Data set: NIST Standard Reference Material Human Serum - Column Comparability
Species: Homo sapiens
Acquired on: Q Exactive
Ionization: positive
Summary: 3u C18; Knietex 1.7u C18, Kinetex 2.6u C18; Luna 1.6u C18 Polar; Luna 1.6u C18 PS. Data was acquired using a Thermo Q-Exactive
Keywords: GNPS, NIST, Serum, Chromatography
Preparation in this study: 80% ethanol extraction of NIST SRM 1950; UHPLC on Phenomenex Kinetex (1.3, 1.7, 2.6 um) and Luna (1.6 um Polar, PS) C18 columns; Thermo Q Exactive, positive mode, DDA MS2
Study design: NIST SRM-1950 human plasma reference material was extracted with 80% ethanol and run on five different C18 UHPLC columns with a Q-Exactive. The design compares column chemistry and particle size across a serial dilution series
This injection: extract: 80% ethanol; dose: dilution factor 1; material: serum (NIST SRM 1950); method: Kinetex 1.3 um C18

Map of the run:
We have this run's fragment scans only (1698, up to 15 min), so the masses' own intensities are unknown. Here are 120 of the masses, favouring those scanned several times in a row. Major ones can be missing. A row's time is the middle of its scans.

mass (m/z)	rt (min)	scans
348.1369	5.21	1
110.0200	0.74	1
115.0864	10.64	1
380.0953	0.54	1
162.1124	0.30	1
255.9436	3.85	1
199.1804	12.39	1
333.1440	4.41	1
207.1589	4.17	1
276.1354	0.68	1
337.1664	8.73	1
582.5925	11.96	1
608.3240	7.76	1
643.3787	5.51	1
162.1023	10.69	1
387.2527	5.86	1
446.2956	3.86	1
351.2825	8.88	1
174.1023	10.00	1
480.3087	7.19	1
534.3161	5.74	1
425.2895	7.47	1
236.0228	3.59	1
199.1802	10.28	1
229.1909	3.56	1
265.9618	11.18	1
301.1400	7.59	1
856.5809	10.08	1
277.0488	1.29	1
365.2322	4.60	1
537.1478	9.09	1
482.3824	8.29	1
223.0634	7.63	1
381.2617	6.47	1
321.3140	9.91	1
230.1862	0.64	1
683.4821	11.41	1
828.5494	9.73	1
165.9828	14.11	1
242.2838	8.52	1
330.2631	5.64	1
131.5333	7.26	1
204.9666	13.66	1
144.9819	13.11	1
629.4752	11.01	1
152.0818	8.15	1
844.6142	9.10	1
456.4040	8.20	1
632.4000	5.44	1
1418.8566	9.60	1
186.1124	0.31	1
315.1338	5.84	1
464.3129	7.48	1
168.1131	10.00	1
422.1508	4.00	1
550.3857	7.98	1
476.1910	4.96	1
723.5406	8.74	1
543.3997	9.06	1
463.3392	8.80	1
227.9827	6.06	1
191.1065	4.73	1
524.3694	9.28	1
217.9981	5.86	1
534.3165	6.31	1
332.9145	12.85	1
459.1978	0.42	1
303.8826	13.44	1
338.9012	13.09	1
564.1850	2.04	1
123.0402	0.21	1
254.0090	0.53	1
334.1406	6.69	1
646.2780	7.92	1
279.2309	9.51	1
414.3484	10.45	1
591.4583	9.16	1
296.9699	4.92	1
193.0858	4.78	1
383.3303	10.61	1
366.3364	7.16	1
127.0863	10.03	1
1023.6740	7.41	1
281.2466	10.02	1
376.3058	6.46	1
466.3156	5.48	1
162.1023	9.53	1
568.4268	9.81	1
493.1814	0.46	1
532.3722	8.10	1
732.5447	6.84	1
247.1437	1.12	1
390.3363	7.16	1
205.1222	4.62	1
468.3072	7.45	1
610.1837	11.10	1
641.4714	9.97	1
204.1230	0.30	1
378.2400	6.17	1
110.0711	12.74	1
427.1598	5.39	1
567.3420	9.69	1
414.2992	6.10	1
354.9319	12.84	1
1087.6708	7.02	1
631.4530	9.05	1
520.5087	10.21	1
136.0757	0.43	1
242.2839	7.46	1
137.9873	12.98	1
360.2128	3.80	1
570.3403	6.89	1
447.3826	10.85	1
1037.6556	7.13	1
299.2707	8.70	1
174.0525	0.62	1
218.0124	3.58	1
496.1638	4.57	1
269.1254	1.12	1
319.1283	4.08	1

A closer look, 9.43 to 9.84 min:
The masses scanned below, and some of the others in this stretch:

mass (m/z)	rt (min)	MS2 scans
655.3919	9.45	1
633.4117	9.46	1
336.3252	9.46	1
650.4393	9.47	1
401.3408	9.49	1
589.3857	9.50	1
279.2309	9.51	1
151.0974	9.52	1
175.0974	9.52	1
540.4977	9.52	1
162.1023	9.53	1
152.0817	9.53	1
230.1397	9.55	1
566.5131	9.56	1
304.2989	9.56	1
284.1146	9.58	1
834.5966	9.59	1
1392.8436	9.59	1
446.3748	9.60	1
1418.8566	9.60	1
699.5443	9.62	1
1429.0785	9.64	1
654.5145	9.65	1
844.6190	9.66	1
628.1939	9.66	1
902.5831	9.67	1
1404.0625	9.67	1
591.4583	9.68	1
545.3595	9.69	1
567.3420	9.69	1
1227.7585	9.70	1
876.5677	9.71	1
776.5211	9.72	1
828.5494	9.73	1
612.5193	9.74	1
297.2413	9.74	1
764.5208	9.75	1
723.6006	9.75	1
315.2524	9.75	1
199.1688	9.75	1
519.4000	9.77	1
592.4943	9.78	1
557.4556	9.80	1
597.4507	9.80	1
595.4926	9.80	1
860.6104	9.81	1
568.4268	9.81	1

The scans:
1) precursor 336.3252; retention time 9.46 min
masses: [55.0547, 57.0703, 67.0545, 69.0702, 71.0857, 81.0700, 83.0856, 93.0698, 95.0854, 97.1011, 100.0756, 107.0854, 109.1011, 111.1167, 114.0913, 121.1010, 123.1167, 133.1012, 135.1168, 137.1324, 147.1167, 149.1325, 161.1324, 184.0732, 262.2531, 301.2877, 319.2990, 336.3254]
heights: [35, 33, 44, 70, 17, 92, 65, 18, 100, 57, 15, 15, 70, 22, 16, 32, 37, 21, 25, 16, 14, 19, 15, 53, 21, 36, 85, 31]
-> C22H42NO+ fits the precursor's mass; [M+H]+ of C22H41NO. Structure not assigned.

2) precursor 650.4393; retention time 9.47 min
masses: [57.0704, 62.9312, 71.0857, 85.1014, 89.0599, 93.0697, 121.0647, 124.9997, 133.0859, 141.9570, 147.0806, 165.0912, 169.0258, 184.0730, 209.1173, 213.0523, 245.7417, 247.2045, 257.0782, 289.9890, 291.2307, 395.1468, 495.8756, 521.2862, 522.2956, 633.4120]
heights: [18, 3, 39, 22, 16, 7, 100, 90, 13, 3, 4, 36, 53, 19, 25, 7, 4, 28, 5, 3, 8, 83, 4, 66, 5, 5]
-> Ion C33H65NO9P+, likely [M+NH4]+ of C33H61O9P; structure open.

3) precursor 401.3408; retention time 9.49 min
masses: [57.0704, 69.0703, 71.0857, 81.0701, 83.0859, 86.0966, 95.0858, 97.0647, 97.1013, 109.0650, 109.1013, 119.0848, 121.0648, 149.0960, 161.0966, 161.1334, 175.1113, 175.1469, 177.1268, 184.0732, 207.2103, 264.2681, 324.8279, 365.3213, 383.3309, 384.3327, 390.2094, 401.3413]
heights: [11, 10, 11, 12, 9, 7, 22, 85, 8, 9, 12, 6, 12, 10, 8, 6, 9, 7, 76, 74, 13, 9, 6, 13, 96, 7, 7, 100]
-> Precursor ion composition C27H45O2+; no structure assigned.

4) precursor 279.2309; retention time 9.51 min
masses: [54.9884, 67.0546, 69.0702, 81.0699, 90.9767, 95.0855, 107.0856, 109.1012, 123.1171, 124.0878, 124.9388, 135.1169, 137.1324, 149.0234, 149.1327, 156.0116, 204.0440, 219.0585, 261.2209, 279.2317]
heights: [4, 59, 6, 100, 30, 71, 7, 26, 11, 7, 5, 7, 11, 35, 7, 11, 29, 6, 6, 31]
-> Ion formula C18H31O2+; adduct and structure open. Likely class: Fatty Acyls.

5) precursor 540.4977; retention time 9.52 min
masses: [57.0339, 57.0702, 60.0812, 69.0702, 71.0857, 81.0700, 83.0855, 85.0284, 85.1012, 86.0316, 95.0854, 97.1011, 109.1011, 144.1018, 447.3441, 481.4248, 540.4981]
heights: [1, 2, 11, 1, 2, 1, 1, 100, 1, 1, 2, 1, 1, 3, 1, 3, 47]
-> acylcarnitine; CAR 26:0; C33H65NO4; [M+H]+.

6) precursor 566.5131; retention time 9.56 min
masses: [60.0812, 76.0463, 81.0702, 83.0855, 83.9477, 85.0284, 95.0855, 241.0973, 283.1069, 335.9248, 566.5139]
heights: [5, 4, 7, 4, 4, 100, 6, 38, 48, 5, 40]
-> Small ions: 95.0855 C7H11+, 85.0284 C4H5O2+, 81.0702 C6H9+. Possible markers: 85.0284 (the acylcarnitine marker).

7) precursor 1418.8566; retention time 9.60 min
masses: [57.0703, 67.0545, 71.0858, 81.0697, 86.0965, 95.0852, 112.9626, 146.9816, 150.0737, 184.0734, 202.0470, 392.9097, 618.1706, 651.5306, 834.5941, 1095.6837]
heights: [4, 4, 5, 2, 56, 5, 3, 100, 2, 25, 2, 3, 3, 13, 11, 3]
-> Small ions: 95.0852 C7H11+, 86.0965 C5H12N+.

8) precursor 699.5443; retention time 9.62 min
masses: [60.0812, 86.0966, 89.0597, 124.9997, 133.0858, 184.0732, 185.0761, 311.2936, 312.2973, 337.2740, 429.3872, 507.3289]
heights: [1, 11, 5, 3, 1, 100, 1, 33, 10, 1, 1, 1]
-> sphingomyelin; SM 34:3;O2; C39H75N2O6P; [M+H]+.

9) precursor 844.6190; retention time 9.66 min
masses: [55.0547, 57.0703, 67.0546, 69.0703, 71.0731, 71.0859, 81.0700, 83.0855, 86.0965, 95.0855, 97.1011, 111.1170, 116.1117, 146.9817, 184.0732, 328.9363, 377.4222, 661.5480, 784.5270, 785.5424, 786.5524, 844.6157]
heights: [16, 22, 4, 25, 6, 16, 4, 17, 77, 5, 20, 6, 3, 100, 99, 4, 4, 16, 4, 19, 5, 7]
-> Ion formula C48H88NNaO7P+; adduct and structure open. Likely class: Glycerophospholipids. This ion alone may not settle the call.

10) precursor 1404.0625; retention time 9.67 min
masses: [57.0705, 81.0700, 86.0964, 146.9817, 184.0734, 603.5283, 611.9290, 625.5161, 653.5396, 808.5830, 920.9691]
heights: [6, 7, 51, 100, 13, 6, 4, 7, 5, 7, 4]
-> Small ions: 86.0964 C5H12N+, 81.0700 C6H9+, 57.0705 C4H9+.

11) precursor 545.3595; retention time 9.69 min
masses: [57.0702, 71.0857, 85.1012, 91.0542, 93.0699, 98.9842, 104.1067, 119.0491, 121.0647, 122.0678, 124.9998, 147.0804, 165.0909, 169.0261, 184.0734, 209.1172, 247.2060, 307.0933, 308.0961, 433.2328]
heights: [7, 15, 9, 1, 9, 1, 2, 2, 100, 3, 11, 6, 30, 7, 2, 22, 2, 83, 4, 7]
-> Ion C29H54O7P+, likely [M+H]+ of C29H53O7P; structure open.

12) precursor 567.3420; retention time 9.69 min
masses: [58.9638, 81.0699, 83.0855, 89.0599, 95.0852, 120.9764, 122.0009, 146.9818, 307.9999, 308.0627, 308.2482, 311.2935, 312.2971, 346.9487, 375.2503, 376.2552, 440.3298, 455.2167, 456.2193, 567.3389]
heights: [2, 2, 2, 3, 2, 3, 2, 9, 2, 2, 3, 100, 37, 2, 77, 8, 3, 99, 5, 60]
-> Elutes with scan 11, and the two masses fit one molecule, C29H53O7P, as [M+H]+ there and [M+Na]+ here. That would make the ion C29H53NaO7P+.

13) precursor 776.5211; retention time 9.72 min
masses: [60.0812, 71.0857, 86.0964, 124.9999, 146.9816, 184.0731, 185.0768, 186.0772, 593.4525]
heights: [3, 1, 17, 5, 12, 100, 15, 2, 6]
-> Ion formula C42H76NNaO8P+; adduct and structure open. Likely class: Glycerophospholipids.

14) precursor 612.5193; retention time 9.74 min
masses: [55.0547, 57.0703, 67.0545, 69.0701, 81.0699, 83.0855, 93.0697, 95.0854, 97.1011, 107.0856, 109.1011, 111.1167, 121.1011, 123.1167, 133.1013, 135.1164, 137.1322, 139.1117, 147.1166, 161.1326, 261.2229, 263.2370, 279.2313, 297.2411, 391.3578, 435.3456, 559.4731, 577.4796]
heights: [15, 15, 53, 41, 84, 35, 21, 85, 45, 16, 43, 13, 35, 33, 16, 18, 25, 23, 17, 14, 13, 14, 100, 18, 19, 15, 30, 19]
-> Likely the lipid FA 36:3;O4 (C36H66O6, [M+NH4]+).

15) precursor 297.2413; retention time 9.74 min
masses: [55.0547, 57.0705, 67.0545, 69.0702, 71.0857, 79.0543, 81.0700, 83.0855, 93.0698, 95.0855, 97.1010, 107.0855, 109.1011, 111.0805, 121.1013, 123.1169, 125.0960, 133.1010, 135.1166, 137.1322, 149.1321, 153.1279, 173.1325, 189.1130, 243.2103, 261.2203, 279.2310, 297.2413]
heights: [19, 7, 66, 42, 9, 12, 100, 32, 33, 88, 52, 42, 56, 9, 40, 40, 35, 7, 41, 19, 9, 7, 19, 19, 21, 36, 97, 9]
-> Ion formula C18H33O3+; adduct and structure open.

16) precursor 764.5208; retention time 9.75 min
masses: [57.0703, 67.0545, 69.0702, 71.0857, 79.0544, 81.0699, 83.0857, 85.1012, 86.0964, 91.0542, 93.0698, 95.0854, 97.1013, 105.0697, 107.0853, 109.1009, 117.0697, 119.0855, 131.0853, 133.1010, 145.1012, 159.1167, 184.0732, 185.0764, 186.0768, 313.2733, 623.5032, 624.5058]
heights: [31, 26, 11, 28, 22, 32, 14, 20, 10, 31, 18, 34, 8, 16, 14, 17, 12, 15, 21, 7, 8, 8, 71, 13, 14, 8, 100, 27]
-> Ion formula C43H75NO8P+; adduct and structure open. Likely class: Glycerophospholipids.

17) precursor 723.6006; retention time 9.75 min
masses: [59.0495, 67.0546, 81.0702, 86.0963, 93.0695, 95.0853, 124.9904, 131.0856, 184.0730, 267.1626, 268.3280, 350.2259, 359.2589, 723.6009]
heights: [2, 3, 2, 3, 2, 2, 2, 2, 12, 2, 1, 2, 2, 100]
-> Small ions: 95.0853 C7H11+, 93.0695 C7H9+, 86.0963 C5H12N+, 81.0702 C6H9+, 67.0546 C5H7+. Tentative formulas, best first: C39H84N2O7P+, score 0.10.

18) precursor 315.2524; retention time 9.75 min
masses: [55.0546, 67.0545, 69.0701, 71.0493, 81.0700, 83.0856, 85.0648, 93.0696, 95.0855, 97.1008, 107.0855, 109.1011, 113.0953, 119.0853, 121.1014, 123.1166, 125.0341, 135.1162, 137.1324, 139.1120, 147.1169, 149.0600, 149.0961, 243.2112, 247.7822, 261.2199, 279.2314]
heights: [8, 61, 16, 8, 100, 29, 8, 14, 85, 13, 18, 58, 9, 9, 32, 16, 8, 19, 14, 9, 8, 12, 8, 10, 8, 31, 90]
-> Mass differences fit 2 H2O to 279.2314, 3 H2O to 261.2199. Tentatively the lipid FA 18:1;O2 (C18H34O4, [M+H]+).

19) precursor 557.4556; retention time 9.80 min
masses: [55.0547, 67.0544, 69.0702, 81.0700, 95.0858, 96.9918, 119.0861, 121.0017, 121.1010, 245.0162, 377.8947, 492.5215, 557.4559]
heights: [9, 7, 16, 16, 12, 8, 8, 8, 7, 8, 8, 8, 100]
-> Ion formula probably C36H61O4+.

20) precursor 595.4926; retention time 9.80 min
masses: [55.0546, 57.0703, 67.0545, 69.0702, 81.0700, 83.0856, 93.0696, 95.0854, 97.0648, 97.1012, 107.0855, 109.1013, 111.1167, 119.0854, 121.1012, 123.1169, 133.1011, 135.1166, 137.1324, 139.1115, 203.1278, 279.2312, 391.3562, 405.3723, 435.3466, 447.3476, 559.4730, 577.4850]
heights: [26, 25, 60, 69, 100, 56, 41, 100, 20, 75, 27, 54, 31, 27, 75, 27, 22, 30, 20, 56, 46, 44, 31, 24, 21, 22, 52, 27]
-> Elutes with scan 14, and the two masses fit one molecule, C36H66O6, as [M+NH4]+ there and [M+H]+ here. So this ion is probably C36H67O6+.

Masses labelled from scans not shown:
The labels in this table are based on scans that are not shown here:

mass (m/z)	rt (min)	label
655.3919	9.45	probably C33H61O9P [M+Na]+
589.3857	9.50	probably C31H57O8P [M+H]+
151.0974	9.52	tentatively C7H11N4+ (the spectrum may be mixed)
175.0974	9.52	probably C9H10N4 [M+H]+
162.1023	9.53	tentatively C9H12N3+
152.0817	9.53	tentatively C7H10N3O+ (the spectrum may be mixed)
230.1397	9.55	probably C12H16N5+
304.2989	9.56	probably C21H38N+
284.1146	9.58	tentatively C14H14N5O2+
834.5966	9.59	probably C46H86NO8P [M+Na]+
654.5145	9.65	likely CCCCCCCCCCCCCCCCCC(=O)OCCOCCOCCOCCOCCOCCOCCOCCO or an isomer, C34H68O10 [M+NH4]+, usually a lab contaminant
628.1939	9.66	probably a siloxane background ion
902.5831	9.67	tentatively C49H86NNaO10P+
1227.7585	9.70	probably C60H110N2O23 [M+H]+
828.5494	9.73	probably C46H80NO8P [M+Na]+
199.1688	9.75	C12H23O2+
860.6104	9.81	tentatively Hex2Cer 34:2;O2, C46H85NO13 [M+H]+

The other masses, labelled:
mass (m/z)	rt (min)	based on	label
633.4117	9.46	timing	probably [M+H]+ of the molecule that gives 650.4393 (C33H61O9P)
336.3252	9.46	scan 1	probably C22H41NO [M+H]+
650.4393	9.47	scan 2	probably C33H61O9P [M+NH4]+
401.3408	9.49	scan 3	C27H45O2+
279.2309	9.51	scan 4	C18H31O2+
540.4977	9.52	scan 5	CAR 26:0, C33H65NO4 [M+H]+
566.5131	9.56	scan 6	not assigned
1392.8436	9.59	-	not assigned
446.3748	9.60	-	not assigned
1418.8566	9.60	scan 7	not assigned
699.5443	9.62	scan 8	SM 34:3;O2, C39H75N2O6P [M+H]+
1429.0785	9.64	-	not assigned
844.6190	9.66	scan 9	probably C48H88NNaO7P+
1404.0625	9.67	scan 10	not assigned
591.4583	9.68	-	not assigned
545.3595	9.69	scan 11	probably C29H53O7P [M+H]+
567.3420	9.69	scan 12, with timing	probably [M+Na]+ of the molecule that gives 545.3595 (C29H53O7P)
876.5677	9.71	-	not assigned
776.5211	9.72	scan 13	C42H76NNaO8P+
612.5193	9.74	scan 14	likely FA 36:3;O4, C36H66O6 [M+NH4]+
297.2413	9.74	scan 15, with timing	probably [M+H-H2O]+ of the molecule that gives 315.2524 (tentatively FA 18:1;O2)
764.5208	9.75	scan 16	C43H75NO8P+
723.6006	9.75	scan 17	not assigned
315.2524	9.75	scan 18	tentatively FA 18:1;O2, C18H34O4 [M+H]+
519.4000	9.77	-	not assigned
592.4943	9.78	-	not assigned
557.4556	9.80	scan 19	tentatively C36H61O4+
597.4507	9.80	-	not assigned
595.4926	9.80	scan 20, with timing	probably [M+H]+ of the molecule that gives 612.5193 (likely FA 36:3;O4)
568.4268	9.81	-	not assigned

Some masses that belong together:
- At 9.47 min, 2 masses probably come from one molecule, C33H61O9P: 650.4393 [M+NH4]+ and 633.4117 [M+H]+.
- At 9.69 min, 2 masses probably come from one molecule, C29H53O7P: 545.3595 [M+H]+ and 567.3420 [M+Na]+.
- At 9.74 min, 2 masses probably come from one molecule, likely FA 36:3;O4 (C36H66O6): 612.5193 [M+NH4]+ and 595.4926 [M+H]+.
- At 9.75 min, 2 masses probably come from one molecule, tentatively FA 18:1;O2 (C18H34O4): 315.2524 [M+H]+ and 297.2413 [M+H-H2O]+.